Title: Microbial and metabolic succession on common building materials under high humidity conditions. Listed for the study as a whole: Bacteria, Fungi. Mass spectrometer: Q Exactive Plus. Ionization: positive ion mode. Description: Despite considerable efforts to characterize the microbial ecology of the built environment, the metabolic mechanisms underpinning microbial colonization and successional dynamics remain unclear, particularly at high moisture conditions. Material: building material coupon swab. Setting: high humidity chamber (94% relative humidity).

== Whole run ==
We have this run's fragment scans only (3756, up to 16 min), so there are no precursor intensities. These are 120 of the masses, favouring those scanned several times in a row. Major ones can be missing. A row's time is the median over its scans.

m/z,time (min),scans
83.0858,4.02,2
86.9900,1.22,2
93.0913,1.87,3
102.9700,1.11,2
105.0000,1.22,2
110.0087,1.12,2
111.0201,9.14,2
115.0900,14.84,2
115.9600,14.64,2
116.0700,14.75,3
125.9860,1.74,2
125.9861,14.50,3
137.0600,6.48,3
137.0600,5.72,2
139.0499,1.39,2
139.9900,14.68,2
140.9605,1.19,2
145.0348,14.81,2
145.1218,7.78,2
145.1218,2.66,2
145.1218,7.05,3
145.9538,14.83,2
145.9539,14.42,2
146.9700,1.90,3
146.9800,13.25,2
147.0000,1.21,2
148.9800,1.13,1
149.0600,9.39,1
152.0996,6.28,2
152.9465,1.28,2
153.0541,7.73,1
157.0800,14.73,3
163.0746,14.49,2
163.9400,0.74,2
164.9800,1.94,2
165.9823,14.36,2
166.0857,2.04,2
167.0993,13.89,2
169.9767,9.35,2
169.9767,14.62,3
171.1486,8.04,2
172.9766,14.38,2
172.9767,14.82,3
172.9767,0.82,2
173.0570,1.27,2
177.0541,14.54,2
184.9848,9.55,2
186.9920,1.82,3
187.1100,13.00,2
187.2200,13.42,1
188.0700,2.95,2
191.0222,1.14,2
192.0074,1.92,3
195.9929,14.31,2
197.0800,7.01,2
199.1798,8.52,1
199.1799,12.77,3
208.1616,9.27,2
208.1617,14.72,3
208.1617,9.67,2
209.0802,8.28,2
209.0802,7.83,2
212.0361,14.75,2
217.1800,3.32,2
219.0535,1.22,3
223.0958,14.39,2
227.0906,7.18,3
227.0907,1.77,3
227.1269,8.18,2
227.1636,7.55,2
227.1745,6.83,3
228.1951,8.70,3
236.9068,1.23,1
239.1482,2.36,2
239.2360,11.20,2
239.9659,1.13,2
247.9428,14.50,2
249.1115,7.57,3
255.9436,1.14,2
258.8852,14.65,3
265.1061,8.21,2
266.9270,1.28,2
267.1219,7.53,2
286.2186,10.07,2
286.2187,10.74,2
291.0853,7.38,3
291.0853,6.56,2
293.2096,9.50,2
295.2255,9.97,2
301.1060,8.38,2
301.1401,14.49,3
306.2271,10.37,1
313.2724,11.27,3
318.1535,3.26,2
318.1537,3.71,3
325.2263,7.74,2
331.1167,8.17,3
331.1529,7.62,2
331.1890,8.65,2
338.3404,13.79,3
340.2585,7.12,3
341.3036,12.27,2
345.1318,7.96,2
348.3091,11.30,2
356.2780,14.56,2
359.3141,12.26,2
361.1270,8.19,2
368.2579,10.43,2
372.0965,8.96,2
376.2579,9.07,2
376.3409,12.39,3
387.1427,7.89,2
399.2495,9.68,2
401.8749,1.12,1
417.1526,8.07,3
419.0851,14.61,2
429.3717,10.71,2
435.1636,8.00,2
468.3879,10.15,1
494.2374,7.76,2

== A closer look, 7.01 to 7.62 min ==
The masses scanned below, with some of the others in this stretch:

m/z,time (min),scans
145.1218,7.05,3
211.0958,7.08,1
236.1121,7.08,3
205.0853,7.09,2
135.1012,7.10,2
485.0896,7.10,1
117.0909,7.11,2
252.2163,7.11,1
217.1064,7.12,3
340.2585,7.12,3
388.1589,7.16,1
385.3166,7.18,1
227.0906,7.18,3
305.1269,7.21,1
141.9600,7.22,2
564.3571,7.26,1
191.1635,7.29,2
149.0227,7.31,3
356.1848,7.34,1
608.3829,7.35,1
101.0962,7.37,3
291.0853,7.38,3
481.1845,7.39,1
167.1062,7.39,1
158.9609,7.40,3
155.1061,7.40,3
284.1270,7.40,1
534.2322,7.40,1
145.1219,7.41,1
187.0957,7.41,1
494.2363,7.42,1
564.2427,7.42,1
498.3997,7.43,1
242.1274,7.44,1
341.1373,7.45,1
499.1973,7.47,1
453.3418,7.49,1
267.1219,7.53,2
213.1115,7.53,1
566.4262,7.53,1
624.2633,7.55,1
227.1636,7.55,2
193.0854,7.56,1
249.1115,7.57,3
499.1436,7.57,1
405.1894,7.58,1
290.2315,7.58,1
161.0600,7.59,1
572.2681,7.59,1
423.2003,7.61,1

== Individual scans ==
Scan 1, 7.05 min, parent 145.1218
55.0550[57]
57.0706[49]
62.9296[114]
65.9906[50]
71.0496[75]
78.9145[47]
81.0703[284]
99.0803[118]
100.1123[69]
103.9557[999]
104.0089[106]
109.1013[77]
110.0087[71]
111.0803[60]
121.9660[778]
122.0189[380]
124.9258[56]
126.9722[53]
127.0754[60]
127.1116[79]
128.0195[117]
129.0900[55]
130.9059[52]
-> C8H17O2+; most likely C8H16O2 as [M+H]+. No structure assigned. Much of the strong signal is not assigned to this ion.

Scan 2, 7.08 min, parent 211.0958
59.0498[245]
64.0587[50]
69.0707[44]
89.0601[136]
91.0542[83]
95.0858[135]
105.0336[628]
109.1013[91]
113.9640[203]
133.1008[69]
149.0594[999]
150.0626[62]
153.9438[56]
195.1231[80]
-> Tentatively 2-(2-Hydroxyethoxy)ethyl benzoate, O=C(OCCOCCO)c1ccccc1 (C11H14O4, [M+H]+). (p = 0.67). Likely class: Benzene and substituted derivatives.
Structure candidates for C11H14O4 [M+H]+, most likely first: 0.67 2-(2-Hydroxyethoxy)ethyl benzoate, O=C(OCCOCCO)c1ccccc1; 0.33 not listed
Peak formulas, by exact mass: 59.0498: C3H7O+ (C8H8O3 lost); 69.0707: C5H9+ (C6H6O4 lost); 89.0601: C4H9O2+ (C7H6O2 lost); 91.0542: C7H7+ (C4H8O4 lost); 95.0858: C7H11+ (C4H4O4 lost); 105.0336: C7H5O+ (C4H10O3 lost); 109.1013: C8H13+ (C3H2O4 lost); 133.1008: C10H13+ (CH2O4 lost); 149.0594: C9H9O2+ (C2H6O2 lost)

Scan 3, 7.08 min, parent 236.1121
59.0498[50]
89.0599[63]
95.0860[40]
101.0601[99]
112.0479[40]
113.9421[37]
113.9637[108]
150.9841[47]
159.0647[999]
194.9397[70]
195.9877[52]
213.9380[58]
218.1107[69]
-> Tentatively triacetin, CC(=O)OCC(COC(C)=O)OC(C)=O (C9H14O6, [M+NH4]+). (p = 0.55).
Structure candidates for C9H14O6 [M+NH4]+, most likely first: 0.55 triacetin, CC(=O)OCC(COC(C)=O)OC(C)=O; 0.08 1,1-diacetyloxypropan-2-yl acetate, CC(=O)OC(C)C(OC(C)=O)OC(C)=O; 0.37 not listed
Peak formulas, by exact mass: 59.0498: C3H7O+ (C6H11NO5 lost); 89.0599: C4H9O2+ (C5H9NO4 lost); 95.0860: C7H11+ (C2H7NO6 lost); 101.0601: C5H9O2+ (C4H9NO4 lost); 159.0647: C7H11O4+ (C2H7NO2 lost)

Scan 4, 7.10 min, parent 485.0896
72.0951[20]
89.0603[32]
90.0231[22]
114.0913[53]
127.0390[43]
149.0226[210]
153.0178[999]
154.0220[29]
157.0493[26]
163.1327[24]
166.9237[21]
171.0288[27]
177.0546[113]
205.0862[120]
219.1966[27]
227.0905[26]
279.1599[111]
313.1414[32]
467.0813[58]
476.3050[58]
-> C20H21O14+; most likely C20H20O14 as [M+H]+. No structure assigned. (p = 0.71).
Structure candidates for C20H20O14 [M+H]+, most likely first: 0.13 O=C(OCC1OC(OC(=O)c2cc(O)c(O)c(O)c2)C(O)C(O)C1O)c1cc(O)c(O)c(O)c1; 0.87 not listed
Peak formulas, by exact mass: 127.0390: C6H7O3+; 149.0226: C8H5O3+; 153.0178: C7H5O4+; 177.0546: C10H9O3+; 205.0862: C12H13O3+; 467.0813: C20H19O13+ (H2O lost)

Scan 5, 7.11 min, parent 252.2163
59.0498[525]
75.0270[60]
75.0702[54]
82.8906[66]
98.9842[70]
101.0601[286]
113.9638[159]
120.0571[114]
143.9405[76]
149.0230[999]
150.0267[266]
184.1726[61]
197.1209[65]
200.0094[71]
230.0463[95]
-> No formula scored well. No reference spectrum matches.

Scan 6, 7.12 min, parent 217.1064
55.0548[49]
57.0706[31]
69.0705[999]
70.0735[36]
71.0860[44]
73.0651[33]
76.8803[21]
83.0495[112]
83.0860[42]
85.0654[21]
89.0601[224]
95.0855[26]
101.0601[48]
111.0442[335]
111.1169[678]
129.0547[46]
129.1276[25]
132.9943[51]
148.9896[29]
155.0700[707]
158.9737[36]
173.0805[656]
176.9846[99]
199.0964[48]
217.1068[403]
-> C10H17O5+; most likely C10H16O5 as [M+H]+. No structure assigned. (p = 0.88).
Peak formulas, by exact mass: 55.0548: C4H7+ (C6H10O5 lost); 69.0705: C5H9+ (C5H8O5 lost); 71.0860: C5H11+ (C5H6O5 lost); 83.0495: C5H7O+ (C5H10O4 lost); 83.0860: C6H11+ (C4H6O5 lost); 89.0601: C4H9O2+ (C6H8O3 lost); 101.0601: C5H9O2+ (C5H8O3 lost); 111.0442: C6H7O2+ (C4H10O3 lost); 111.1169: C8H15+ (C2H2O5 lost); 129.0547: C6H9O3+ (C4H8O2 lost); 155.0700: C8H11O3+ (C2H6O2 lost); 173.0805: C8H13O4+ (C2H4O lost); 199.0964: C10H15O4+ (H2O lost); 217.1068: C10H17O5+ (precursor)

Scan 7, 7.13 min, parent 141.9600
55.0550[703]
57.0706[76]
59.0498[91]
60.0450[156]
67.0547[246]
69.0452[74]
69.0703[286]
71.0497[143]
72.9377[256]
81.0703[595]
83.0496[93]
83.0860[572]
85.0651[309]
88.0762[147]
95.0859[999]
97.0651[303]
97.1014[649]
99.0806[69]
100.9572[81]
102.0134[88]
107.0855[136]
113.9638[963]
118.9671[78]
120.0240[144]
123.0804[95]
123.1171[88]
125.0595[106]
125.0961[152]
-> No formula scored well. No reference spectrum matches.

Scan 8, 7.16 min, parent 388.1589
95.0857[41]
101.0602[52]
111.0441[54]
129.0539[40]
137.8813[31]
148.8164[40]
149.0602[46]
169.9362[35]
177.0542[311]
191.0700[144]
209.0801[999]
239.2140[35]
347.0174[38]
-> Tentatively sinapaldehyde glucoside, COc1cc(C=CC=O)cc(OC)c1OC1OC(CO)C(O)C(O)C1O or a related isomer (C17H22O9, [M+NH4]+). (p = 0.56). Likely class: Organooxygen compounds.
Peak formulas, by exact mass: 95.0857: C7H11+; 101.0602: C5H9O2+; 111.0441: C6H7O2+; 149.0602: C9H9O2+; 177.0542: C10H9O3+; 191.0700: C11H11O3+ (C6H15NO6 lost); 209.0801: C11H13O4+ (C6H13NO5 lost)

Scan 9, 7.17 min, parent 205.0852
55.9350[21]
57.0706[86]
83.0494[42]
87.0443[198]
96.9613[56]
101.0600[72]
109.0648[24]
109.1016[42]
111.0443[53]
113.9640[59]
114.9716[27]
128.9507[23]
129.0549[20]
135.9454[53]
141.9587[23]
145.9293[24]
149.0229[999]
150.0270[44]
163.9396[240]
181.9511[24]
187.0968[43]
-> Tentatively Monobutyl phthalate, CCCCOC(=O)c1ccccc1C(=O)O or a related isomer (C12H14O4, [M+H-H2O]+). (p = 0.66).
Structure candidates for C12H14O4 [M+H-H2O]+, most likely first: 0.30 Monobutyl phthalate, CCCCOC(=O)c1ccccc1C(=O)O; 0.70 not listed
Peak formulas, by exact mass: 57.0706: C4H9+ (C8H4O3 lost); 83.0494: C5H7O+ (C7H6O2 lost); 87.0443: C4H7O2+ (C8H6O lost); 101.0600: C5H9O2+ (C7H4O lost); 111.0443: C6H7O2+ (C6H6O lost); 149.0229: C8H5O3+ (C4H8 lost)

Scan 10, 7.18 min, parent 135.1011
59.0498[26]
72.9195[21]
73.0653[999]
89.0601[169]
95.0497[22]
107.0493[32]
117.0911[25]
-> Likely 2-(2-Ethoxyethoxy)ethanol, CCOCCOCCO (C6H14O3, [M+H]+). (p = 0.80).
Structure candidates for C6H14O3 [M+H]+, most likely first: 0.80 2-(2-Ethoxyethoxy)ethanol, CCOCCOCCO; 0.20 not listed
Peak formulas, by exact mass: 73.0653: C4H9O+ from *CCOCC; 89.0601: C4H9O2+ (C2H6O lost)

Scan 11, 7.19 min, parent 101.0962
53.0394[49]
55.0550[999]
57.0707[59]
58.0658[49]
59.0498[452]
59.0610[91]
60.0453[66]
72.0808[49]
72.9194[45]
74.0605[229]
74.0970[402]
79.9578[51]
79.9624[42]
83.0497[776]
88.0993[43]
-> C6H13O+; most likely C6H12O as [M+H]+. No structure assigned. (p = 0.73).
Structure candidates for C6H12O [M+H]+, most likely first: 0.46 Methyl isobutyl ketone, CC(=O)CC(C)C; 0.54 not listed
Peak formulas, by exact mass: 53.0394: C4H5+; 55.0550: C4H7+ (C2H6O lost); 57.0707: C4H9+ (C2H4O lost); 59.0498: C3H7O+ (C3H6 lost)

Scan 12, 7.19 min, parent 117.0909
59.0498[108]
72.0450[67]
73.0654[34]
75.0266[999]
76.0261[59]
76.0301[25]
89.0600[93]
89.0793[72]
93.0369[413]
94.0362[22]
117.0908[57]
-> Composition C6H13O2+; not identified further. A better scan would help confirm this. Much of the strong signal is not assigned to this ion.

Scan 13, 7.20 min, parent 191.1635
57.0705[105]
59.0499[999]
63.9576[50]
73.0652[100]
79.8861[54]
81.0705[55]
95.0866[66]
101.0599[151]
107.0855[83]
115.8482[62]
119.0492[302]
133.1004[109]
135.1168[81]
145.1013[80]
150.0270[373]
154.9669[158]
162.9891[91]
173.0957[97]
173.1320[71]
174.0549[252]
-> C10H23O3+; most likely C10H22O3 as [M+H]+. No structure assigned. A better scan would help confirm this. (p = 0.72).
Structure candidates for C10H22O3 [M+H]+, most likely first: 0.07 1-(1-butoxypropan-2-yloxy)propan-2-ol, CCCCOCC(C)OCC(C)O; 0.04 2,6-dimethoxy-6-methylheptan-3-ol, COC(C)C(O)CCC(C)(C)OC; 0.89 not listed
Peak formulas, by exact mass: 57.0705: C4H9+ (C6H14O3 lost); 59.0499: C3H7O+ (C7H16O2 lost); 73.0652: C4H9O+ (C6H14O2 lost); 81.0705: C6H9+; 101.0599: C5H9O2+; 107.0855: C8H11+

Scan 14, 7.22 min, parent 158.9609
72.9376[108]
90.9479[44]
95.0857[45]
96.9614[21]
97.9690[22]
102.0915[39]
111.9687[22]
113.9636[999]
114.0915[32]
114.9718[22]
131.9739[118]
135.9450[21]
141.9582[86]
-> Reads as inorganic or metal-containing ion. (p = 0.80)

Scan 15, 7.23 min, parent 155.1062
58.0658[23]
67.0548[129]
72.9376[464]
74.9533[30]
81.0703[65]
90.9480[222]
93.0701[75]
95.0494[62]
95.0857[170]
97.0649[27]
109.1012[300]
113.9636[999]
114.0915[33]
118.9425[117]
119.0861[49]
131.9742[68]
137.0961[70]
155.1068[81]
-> C9H15O2+; most likely C9H14O2 as [M+H]+. No structure assigned. Much of the strong signal is not assigned to this ion.

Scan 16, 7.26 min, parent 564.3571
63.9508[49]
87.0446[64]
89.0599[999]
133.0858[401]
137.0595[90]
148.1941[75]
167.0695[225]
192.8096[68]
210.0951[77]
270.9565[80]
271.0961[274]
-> Tentatively dodecaethylene glycol, OCCOCCOCCOCCOCCOCCOCCOCCOCCOCCOCCOCCO (C24H50O13, [M+NH4]+). (p = 0.67).
Structure candidates for C24H50O13 [M+NH4]+, most likely first: 0.67 dodecaethylene glycol, OCCOCCOCCOCCOCCOCCOCCOCCOCCOCCOCCOCCO; 0.04 OCCOCCOCCOCCOCCOCCCCOCCOCCOCCOCCOCCOO; 0.29 not listed
Peak formulas, by exact mass: 87.0446: C4H7O2+; 89.0599: C4H9O2+; 133.0858: C6H13O3+; 137.0595: C8H9O2+; 167.0695: C9H11O3+; 271.0961: C16H15O4+

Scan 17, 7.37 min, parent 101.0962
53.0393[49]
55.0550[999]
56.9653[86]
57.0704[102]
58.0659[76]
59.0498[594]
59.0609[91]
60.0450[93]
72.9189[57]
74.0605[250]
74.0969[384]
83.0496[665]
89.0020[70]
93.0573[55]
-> C6H13O+; most likely C6H12O as [M+H]+. No structure assigned. (p = 0.73).
Structure candidates for C6H12O [M+H]+, most likely first: 0.46 Methyl isobutyl ketone, CC(=O)CC(C)C; 0.54 not listed
Peak formulas, by exact mass: 53.0393: C4H5+; 55.0550: C4H7+ (C2H6O lost); 57.0704: C4H9+ (C2H4O lost); 59.0498: C3H7O+ (C3H6 lost)

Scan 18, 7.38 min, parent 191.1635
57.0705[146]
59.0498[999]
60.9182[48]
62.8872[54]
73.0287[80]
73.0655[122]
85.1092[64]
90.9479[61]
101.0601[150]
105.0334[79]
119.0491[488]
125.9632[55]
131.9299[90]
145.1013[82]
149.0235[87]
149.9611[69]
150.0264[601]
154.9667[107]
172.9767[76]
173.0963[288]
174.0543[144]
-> C10H23O3+; most likely C10H22O3 as [M+H]+. No structure assigned. Much of the strong signal is not assigned to this ion.

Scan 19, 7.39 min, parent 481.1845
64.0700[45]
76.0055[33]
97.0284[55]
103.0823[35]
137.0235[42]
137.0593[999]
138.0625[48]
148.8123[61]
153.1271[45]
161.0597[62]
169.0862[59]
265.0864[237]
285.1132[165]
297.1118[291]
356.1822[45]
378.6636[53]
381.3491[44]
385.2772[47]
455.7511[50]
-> Ion formula probably C27H29O8+. (p = 0.86).
Peak formulas, by exact mass: 97.0284: C5H5O2+; 137.0235: C7H5O3+; 137.0593: C8H9O2+; 153.1271: C10H17O+; 161.0597: C10H9O2+; 169.0862: C9H13O3+; 265.0864: C17H13O3+; 285.1132: C17H17O4+ (C10H12O4 lost); 297.1118: C18H17O4+ (C9H12O4 lost)

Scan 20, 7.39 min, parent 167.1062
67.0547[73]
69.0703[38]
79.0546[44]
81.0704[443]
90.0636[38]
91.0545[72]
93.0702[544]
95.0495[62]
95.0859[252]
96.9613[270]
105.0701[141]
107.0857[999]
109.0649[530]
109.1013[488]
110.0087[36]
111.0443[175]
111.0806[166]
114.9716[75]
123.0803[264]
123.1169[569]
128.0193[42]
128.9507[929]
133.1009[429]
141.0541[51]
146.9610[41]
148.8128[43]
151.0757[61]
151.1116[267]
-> C10H15O2+; most likely C10H14O2 as [M+H]+. No structure assigned. (p = 0.75).
Structure candidates for C10H14O2 [M+H]+, most likely first: 0.07 Nepetalactone, CC1=COC(=O)C2C(C)CCC12; 0.04 Wine lactone, CC1=CC2OC(=O)C(C)C2CC1; 0.89 not listed
Peak formulas, by exact mass: 67.0547: C5H7+ (C5H8O2 lost); 79.0546: C6H7+ (C4H8O2 lost); 81.0704: C6H9+ (C4H6O2 lost); 91.0545: C7H7+ (C3H8O2 lost); 93.0702: C7H9+ (C3H6O2 lost); 95.0495: C6H7O+ (C4H8O lost); 95.0859: C7H11+ (C3H4O2 lost); 105.0701: C8H9+ (C2H6O2 lost); 107.0857: C8H11+ (C2H4O2 lost); 109.0649: C7H9O+ (C3H6O lost); 109.1013: C8H13+ (C2H2O2 lost); 111.0443: C6H7O2+ (C4H8 lost); 111.0806: C7H11O+ (C3H4O lost); 123.0803: C8H11O+ (C2H4O lost); 123.1169: C9H15+ (CO2 lost); 151.0757: C9H11O2+ (CH4 lost)

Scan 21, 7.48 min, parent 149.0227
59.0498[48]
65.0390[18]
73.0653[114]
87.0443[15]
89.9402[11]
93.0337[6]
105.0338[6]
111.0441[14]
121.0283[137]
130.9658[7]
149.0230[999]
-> Composition C8H5O3+; not identified further. May be an in-source fragment.

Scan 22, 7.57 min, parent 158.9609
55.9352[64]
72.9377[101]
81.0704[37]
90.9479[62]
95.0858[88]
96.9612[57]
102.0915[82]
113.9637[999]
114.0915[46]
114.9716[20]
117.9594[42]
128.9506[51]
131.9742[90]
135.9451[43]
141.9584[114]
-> Reads as inorganic or metal-containing ion. (p = 0.80)

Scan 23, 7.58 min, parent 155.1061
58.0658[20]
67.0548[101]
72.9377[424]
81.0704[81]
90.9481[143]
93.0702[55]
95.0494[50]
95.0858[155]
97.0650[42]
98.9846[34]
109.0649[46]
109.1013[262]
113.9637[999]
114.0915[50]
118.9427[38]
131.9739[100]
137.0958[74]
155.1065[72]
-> C9H15O2+; most likely C9H14O2 as [M+H]+. No structure assigned. Much of the strong signal is not assigned to this ion.

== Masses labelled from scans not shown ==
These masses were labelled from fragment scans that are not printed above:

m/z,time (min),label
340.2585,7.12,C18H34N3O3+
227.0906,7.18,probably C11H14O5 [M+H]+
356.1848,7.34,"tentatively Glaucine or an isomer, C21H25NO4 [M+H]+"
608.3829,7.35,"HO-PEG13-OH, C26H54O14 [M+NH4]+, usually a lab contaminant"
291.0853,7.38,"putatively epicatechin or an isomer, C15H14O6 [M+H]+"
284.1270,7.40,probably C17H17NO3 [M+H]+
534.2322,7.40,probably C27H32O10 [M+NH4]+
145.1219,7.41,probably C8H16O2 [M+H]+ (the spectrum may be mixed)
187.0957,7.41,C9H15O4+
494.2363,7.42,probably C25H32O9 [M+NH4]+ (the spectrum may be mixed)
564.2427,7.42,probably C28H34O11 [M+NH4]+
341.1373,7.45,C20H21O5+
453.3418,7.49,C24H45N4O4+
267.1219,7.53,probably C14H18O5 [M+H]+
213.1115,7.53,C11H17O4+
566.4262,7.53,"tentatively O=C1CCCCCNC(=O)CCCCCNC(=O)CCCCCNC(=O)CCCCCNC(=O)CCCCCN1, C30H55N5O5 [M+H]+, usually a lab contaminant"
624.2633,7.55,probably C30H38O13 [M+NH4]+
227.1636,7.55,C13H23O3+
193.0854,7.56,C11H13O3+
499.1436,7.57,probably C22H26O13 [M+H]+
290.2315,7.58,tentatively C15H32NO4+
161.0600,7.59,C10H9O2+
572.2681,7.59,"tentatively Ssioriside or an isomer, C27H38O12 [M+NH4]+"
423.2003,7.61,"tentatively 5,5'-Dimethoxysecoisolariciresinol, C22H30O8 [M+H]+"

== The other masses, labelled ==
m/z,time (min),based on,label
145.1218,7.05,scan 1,probably C8H16O2 [M+H]+ (the spectrum may be mixed)
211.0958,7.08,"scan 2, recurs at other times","tentatively 2-(2-Hydroxyethoxy)ethyl benzoate, C11H14O4 [M+H]+, usually a lab contaminant (perhaps background, or a peak's tail)"
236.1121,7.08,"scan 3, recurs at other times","tentatively triacetin, C9H14O6 [M+NH4]+ (perhaps background, or a peak's tail)"
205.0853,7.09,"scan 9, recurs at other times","tentatively Monobutyl phthalate or an isomer, C12H14O4 [M+H-H2O]+, usually a lab contaminant (perhaps background, or a peak's tail)"
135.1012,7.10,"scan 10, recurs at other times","likely 2-(2-Ethoxyethoxy)ethanol, C6H14O3 [M+H]+, usually a lab contaminant (perhaps background, or a peak's tail)"
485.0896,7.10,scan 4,probably C20H20O14 [M+H]+
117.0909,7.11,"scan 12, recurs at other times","probably C6H13O2+ (the spectrum may be mixed) (perhaps background, or a peak's tail)"
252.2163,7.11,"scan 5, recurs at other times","unknown (perhaps background, or a peak's tail)"
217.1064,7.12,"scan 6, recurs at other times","probably C10H16O5 [M+H]+ (perhaps background, or a peak's tail)"
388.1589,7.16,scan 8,"tentatively sinapaldehyde glucoside or an isomer, C17H22O9 [M+NH4]+"
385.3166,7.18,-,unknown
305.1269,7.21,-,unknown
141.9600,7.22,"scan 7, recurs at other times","unknown (perhaps background, or a peak's tail)"
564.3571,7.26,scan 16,"tentatively dodecaethylene glycol, C24H50O13 [M+NH4]+, usually a lab contaminant"
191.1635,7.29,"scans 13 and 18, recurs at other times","probably C10H22O3 [M+H]+ (perhaps background, or a peak's tail)"
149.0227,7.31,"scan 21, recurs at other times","probably C8H5O3+ (perhaps background, or a peak's tail)"
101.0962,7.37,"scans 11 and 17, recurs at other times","probably C6H12O [M+H]+ (perhaps background, or a peak's tail)"
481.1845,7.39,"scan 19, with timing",probably [M+H-2H2O]+ of the molecule that gives 534.2322 (C27H32O10)
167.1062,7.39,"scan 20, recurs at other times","probably C10H14O2 [M+H]+ (perhaps background, or a peak's tail)"
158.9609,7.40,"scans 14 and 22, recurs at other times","probably an inorganic or metal-containing ion (perhaps background, or a peak's tail)"
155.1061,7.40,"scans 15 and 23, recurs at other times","probably C9H14O2 [M+H]+ (the spectrum may be mixed) (perhaps background, or a peak's tail)"
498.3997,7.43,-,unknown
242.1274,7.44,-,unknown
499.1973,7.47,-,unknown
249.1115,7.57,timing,probably [M+H-H2O]+ of the molecule that gives 267.1219 (C14H18O5)
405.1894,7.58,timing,"probably [M+H-H2O]+ of the molecule that gives 423.2003 (tentatively 5,5'-Dimethoxysecoisolariciresinol)"

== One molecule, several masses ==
- At 7.40 min, 2 masses probably come from one molecule, C27H32O10: 534.2322 [M+NH4]+ and 481.1845 [M+H-2H2O]+.
- At 7.53 min, 2 masses probably come from one molecule, C14H18O5: 267.1219 [M+H]+ and 249.1115 [M+H-H2O]+.
- At 7.61 min, 2 masses probably come from one molecule, tentatively 5,5'-Dimethoxysecoisolariciresinol (C22H30O8): 423.2003 [M+H]+ and 405.1894 [M+H-H2O]+.